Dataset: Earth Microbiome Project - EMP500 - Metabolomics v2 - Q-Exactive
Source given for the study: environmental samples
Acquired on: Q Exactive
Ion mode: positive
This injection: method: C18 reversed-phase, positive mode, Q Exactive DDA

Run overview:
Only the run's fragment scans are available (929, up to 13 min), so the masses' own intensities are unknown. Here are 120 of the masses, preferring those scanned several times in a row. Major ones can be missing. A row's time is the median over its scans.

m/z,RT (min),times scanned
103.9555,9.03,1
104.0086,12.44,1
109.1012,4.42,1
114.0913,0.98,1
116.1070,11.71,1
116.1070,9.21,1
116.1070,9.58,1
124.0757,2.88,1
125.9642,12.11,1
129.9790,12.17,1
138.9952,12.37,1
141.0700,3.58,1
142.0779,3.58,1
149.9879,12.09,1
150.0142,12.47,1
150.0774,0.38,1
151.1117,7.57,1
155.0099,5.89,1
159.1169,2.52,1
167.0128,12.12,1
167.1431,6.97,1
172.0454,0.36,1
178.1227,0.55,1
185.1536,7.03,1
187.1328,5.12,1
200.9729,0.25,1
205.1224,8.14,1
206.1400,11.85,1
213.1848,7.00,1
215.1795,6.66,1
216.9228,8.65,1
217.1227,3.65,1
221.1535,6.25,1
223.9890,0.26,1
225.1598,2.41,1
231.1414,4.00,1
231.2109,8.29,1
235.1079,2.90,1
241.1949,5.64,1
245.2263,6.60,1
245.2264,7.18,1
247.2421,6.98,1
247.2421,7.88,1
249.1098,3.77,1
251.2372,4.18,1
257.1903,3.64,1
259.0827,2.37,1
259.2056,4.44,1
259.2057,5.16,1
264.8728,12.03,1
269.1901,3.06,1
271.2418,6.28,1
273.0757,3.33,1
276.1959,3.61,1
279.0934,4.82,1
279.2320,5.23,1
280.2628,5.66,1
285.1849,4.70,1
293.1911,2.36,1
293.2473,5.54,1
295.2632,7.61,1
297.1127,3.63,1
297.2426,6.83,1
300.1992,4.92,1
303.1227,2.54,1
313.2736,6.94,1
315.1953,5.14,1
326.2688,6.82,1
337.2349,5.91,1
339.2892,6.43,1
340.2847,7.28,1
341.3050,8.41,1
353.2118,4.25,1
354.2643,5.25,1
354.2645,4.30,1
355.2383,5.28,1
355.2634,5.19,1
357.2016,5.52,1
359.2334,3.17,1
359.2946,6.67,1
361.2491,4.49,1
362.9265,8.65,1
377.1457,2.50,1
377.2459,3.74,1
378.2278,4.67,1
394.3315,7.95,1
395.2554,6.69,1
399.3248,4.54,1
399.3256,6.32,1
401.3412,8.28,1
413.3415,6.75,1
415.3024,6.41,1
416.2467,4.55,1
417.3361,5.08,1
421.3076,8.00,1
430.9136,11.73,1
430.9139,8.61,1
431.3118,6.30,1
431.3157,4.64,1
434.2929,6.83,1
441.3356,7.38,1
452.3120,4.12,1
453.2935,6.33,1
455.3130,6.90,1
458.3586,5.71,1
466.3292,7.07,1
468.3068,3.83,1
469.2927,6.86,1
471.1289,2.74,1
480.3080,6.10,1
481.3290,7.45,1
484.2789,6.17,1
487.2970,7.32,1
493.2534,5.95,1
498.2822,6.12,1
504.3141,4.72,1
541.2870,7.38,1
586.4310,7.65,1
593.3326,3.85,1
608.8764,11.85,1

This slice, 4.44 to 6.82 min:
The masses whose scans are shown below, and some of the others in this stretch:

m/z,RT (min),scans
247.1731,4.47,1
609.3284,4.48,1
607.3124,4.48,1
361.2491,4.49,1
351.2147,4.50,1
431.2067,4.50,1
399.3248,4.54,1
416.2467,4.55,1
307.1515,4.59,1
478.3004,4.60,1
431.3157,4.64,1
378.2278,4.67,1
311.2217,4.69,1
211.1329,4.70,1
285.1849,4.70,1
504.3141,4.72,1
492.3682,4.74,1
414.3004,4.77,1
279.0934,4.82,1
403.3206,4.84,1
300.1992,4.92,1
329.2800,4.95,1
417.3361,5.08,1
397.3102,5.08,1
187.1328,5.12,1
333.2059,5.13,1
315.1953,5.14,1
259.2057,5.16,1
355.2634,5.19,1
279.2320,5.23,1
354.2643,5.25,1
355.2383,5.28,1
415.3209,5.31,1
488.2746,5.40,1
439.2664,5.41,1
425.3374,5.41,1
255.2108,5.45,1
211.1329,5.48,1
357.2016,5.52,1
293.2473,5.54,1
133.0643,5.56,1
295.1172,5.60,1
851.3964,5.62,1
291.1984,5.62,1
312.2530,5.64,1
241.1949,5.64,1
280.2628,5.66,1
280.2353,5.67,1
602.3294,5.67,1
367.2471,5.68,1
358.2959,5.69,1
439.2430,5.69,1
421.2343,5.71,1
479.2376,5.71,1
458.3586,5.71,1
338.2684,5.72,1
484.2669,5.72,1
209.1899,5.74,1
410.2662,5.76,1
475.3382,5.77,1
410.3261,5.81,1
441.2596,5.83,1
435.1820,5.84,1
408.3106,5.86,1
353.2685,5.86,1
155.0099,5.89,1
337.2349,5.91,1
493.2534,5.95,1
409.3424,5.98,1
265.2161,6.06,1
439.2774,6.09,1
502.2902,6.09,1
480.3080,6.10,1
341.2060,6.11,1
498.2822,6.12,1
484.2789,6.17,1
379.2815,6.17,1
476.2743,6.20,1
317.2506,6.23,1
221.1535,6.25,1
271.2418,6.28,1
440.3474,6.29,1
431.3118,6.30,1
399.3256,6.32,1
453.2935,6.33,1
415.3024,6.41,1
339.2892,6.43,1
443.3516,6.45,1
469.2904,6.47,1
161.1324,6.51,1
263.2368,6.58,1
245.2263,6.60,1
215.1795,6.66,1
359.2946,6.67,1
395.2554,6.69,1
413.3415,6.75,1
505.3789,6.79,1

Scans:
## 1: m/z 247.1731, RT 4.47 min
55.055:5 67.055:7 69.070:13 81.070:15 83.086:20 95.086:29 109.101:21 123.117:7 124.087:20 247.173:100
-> By mass alone: 83.086 C6H11+, 69.070 C5H9+.

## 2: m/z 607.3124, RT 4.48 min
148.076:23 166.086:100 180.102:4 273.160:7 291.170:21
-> Fragments: 166.086 C9H12NO2+, 148.076 C9H10NO+. Ion formula probably C33H43N4O7+. Likely class: Tetrapyrroles and derivatives.

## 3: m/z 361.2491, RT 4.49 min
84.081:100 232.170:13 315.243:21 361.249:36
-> Mass differences fit CH2O2 to 315.243. By mass alone: 84.081 C5H10N+. Ranked ion formulas (unconfirmed): C21H33N2O3+, score 0.88. If right, neutral C21H32N2O3, [M+H]+.

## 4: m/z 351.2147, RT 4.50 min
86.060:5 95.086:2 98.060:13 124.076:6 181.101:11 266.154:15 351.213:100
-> The ion is C18H32NaO5+. This scan alone may not settle the call.

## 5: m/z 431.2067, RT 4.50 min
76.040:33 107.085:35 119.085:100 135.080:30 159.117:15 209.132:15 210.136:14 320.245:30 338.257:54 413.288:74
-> The ion is C24H31O7+. This scan alone may not settle the call.

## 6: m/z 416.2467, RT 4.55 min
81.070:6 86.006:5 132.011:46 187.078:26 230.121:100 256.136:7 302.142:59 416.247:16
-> By mass alone: 81.070 C6H9+. Ranked ion formulas (unconfirmed): C21H38NO5S+, score 0.85. If right, neutral C21H37NO5S, [M+H]+.

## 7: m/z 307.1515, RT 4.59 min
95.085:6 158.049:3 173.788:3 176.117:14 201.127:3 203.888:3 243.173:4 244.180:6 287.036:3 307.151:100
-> Peaks explained: 201.127 C14H17O+, 95.085 C7H11+. Ion formula probably C15H24NaO5+.

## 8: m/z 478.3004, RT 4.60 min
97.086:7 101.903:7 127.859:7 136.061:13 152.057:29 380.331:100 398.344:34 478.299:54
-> Mass differences fit SO3 to 398.344. Ion formula probably C27H44NO4S+. This scan alone may not settle the call.

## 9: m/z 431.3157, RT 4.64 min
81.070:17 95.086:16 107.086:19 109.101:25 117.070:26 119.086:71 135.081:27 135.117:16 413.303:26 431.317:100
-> The ion is C27H43O4+. This scan alone may not settle the call.

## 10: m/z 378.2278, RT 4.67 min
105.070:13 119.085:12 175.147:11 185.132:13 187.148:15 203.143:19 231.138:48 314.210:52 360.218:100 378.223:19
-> The ion is C21H32NO5+.

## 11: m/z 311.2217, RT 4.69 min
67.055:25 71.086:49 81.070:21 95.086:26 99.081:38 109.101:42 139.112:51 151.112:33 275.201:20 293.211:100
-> Fragment formulas: 293.211 C18H29O3+, 139.112 C9H15O+, 109.101 C8H13+, 71.086 C5H11+. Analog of FA 18:3;O; mass difference +15.9949, +O. That gives C18H30O4 ([M+H]+). Probably an extra oxygen (hydroxylated or oxidized form); the site is not known. The formula is firmer than the structure.

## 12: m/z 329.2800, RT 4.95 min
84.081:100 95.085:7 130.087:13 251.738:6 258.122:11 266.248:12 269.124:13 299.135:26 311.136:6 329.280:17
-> The ion is C18H37N2O3+. Another ion of the same compound would help confirm this.

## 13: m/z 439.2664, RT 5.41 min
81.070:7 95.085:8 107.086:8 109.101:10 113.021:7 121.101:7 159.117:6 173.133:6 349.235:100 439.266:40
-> Ion formula probably C22H40NaO7+.

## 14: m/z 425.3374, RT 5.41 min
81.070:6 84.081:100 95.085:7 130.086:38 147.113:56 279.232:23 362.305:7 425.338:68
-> Fragments: 147.113 C6H15N2O2+, 130.086 C6H12NO2+, 95.085 C7H11+, 84.081 C5H10N+. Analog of FA 17:1 amide of lysine; mass difference +27.9949, +CO. So [M+H]+ of C24H44N2O4. The formula is firmer than the structure.

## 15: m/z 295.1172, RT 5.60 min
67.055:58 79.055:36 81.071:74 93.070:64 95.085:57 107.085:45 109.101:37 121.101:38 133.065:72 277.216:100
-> Mass differences fit C6H10O5 to 133.065. Ion formula probably C15H19O6+.

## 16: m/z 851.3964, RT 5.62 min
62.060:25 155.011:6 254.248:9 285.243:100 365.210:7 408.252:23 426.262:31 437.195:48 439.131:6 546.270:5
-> Tentatively Eplerenone, COC(=O)C1C=C2CC(=O)CCC2(C)C23OC2CC2(C)C(CCC24CCC(=O)O4)C13 or a related isomer (C24H30O6, [2M+Na]+). Another ion of the same compound would help confirm this.

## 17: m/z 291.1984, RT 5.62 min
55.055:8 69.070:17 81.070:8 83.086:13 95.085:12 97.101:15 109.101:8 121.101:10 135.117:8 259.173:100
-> Mass differences fit CH4O to 259.173. Ranked ion formulas (unconfirmed): C15H31O3S+, score 0.62. If right, neutral C15H30O3S, [M+H]+. If C15H31O3S+: assigned product ions: 259.173 C14H27O2S+, 69.070 C5H9+.

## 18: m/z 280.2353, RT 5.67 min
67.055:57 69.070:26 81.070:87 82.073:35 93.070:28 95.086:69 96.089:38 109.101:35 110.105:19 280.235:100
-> The ion is C18H31O2+. Likely class: Fatty Acyls. The selected precursor is its M+1 isotope peak.

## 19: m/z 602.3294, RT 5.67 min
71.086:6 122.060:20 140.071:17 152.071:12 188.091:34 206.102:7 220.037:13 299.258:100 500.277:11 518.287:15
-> By mass alone: 152.071 C8H10NO2+, 140.071 C7H10NO2+, 122.060 C7H8NO+, 71.086 C5H11+. Ranked ion formulas (unconfirmed): C26H53NO12P+, score 0.36; C31H49NNaO9+, score 0.08.

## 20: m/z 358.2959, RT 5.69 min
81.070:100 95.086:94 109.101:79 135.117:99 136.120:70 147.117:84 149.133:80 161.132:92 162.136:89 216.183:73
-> Ion formula probably C20H40NO4+. This scan alone may not settle the call.

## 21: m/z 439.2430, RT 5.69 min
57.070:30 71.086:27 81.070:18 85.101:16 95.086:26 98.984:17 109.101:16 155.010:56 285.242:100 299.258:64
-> By mass alone: 95.086 C7H11+, 85.101 C6H13+, 81.070 C6H9+, 71.086 C5H11+, 57.070 C4H9+.

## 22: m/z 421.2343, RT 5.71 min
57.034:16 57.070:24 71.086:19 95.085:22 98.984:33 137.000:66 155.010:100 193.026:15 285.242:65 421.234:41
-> Probably LPG 14:0, C20H41O9P, as [M+H-2H2O]+.

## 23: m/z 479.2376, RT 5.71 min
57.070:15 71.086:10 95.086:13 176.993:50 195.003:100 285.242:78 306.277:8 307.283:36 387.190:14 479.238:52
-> Tentatively the lipid LPG 14:0 (C20H41O9P, [M+Na]+).

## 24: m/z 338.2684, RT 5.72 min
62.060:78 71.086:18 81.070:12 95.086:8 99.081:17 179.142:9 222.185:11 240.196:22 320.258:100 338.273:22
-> Mass differences fit H2O to 320.258. Probably NAE 18:3;O, C20H35NO3, as [M+H]+.

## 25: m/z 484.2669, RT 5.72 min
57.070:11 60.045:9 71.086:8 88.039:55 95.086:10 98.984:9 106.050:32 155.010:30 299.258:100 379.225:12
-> Assigned ions: 299.258 C18H35O3+, 88.039 C3H6NO2+. Tentatively the lipid LPS 15:0 (C21H42NO9P, [M+H]+).

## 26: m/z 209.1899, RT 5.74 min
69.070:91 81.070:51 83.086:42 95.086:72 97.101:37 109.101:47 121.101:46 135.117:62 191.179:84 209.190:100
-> Mass differences fit H2O to 191.179. C14H25O+; most likely C14H26O2 as [M+H-H2O]+. No structure assigned.

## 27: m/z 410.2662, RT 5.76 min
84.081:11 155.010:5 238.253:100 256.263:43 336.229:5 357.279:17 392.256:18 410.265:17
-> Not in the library, but it fragments like LPE O-16:1 offset by -28.0313 = -C2H4. That gives C19H40NO6P ([M+H]+). Likely change: C2H4 fewer (chain two carbons shorter). The scaffold is a hypothesis.

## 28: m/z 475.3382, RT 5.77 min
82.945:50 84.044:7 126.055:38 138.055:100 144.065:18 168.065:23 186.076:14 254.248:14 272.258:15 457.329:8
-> Assigned product ions: 168.065 C8H10NO3+, 144.065 C6H10NO3+, 138.055 C7H8NO2+, 126.055 C6H8NO2+. C24H47N2O7+; most likely C24H46N2O7 as [M+H]+. No structure assigned.

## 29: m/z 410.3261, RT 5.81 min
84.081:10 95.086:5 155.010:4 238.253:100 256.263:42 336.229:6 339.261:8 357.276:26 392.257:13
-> Ion formula probably C24H44NO4+.

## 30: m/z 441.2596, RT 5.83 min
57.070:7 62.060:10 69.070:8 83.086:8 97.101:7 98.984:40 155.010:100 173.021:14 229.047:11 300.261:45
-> Tentatively the lipid LPG O-14:1 (C20H41O8P, [M+H]+).

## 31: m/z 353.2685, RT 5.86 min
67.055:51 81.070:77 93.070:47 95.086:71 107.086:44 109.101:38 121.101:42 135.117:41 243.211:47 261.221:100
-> Tentatively the lipid MG 18:3 (C21H36O4, [M+H]+).

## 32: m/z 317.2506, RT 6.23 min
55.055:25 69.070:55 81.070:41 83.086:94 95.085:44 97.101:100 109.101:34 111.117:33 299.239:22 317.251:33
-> Ion formula probably C18H37O2S+.
Candidates for C18H36O2S [M+H]+, with the chance of each: 17-methylsulfinylheptadecan-2-one, CC(=O)CCCCCCCCCCCCCCCS(C)=O (15%) | not listed (85%)

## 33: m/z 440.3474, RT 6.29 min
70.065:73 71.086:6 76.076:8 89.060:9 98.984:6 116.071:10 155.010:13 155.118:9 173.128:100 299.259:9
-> By mass alone: 173.128 C8H17N2O2+, 155.118 C8H15N2O+, 116.071 C5H10NO2+, 89.060 C4H9O2+, 70.065 C4H8N+. Ranked ion formulas (unconfirmed): C24H46N3O4+, score 0.09.

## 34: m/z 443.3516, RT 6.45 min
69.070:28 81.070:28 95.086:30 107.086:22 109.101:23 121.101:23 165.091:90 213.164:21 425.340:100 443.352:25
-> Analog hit: 7alpha-Hydroxycholesterol | CC(C)CCCC(C)C1CCC2C3C(O)C=C4CC(O)CCC4(C)C3CCC12C | [M+H-H2O]+ | delta +58.0055 | +C2H2O2. That gives C29H47O3+. Treat the relationship as a lead only.

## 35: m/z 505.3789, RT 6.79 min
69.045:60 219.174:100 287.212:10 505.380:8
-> The ion is C33H49N2O2+.

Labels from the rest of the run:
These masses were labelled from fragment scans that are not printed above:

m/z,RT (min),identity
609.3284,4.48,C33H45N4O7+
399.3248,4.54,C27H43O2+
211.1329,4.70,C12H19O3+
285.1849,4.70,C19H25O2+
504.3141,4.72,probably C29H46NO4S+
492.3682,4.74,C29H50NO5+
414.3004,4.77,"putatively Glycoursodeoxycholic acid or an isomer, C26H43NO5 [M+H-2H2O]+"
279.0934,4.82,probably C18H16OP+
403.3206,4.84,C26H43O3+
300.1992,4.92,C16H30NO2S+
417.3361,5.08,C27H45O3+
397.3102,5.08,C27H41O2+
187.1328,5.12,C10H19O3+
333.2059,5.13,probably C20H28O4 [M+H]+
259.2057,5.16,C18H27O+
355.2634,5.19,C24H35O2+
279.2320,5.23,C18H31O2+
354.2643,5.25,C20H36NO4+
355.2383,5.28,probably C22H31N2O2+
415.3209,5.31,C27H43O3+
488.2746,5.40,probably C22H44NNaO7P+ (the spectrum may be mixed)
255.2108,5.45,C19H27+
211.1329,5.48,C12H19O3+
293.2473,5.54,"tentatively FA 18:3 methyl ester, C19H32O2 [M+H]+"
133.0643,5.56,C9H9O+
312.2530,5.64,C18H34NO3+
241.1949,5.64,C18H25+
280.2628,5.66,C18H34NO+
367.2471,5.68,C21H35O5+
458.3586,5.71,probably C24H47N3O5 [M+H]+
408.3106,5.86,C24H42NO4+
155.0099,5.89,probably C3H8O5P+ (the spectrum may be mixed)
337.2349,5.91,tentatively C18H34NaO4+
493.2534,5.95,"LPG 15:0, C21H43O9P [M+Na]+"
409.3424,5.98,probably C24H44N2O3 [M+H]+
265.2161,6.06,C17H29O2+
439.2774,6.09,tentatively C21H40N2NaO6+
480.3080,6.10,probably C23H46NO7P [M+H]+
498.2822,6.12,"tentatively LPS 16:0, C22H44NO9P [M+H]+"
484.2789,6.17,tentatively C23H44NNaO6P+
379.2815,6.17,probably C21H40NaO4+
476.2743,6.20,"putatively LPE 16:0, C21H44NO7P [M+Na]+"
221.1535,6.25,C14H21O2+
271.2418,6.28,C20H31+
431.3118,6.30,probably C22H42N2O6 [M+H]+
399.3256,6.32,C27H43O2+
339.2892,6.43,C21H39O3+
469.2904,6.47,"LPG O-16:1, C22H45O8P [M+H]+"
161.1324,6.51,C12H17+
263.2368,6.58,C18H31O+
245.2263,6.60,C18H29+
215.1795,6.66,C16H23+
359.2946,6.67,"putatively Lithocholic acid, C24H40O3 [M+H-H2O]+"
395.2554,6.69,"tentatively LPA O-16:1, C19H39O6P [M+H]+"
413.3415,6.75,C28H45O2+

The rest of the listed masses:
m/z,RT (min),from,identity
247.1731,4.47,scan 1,unknown
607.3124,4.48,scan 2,tentatively C33H43N4O7+
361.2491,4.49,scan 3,unknown
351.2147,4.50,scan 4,probably C18H32NaO5+
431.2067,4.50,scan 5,probably C24H31O7+
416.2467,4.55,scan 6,unknown
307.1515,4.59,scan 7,tentatively C15H24NaO5+
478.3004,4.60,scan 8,tentatively C27H44NO4S+
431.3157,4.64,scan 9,probably C27H43O4+
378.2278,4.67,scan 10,C21H32NO5+
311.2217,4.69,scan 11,probably C18H30O4 [M+H]+
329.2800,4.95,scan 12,probably C18H37N2O3+
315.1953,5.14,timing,probably [M+H-H2O]+ of the molecule that gives 333.2059 (C20H28O4)
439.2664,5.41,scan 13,tentatively C22H40NaO7+
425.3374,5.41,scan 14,probably C24H44N2O4 [M+H]+
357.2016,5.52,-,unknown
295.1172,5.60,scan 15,tentatively C15H19O6+
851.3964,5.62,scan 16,"tentatively Eplerenone or an isomer, C24H30O6 [2M+Na]+"
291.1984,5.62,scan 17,unknown
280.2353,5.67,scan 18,perhaps an isotope peak of C18H31O2+
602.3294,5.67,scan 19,unknown
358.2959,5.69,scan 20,tentatively C20H40NO4+
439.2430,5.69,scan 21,unknown
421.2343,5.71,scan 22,"likely LPG 14:0, C20H41O9P [M+H-2H2O]+"
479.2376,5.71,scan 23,"tentatively LPG 14:0, C20H41O9P [M+Na]+"
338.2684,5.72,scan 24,"likely NAE 18:3;O, C20H35NO3 [M+H]+"
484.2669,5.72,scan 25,"tentatively LPS 15:0, C21H42NO9P [M+H]+"
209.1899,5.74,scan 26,probably C14H26O2 [M+H-H2O]+
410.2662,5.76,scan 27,probably C19H40NO6P [M+H]+
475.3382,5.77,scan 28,probably C24H46N2O7 [M+H]+
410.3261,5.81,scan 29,tentatively C24H44NO4+
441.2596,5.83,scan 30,"tentatively LPG O-14:1, C20H41O8P [M+H]+"
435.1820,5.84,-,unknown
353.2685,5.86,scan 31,"tentatively MG 18:3, C21H36O4 [M+H]+"
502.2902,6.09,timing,probably [M+Na]+ of the molecule that gives 480.3080 (C23H46NO7P)
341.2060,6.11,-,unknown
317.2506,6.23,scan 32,tentatively C18H37O2S+
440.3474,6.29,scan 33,unknown
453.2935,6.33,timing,probably [M+Na]+ of the molecule that gives 431.3118 (C22H42N2O6)
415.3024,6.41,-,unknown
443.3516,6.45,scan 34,C29H47O3+
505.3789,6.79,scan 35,C33H49N2O2+

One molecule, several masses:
- At 5.13 min, 2 masses probably come from one molecule, C20H28O4: 333.2059 [M+H]+ and 315.1953 [M+H-H2O]+.
- At 6.10 min, 2 masses probably come from one molecule, C23H46NO7P: 480.3080 [M+H]+ and 502.2902 [M+Na]+.
- At 6.30 min, 2 masses probably come from one molecule, C22H42N2O6: 431.3118 [M+H]+ and 453.2935 [M+Na]+.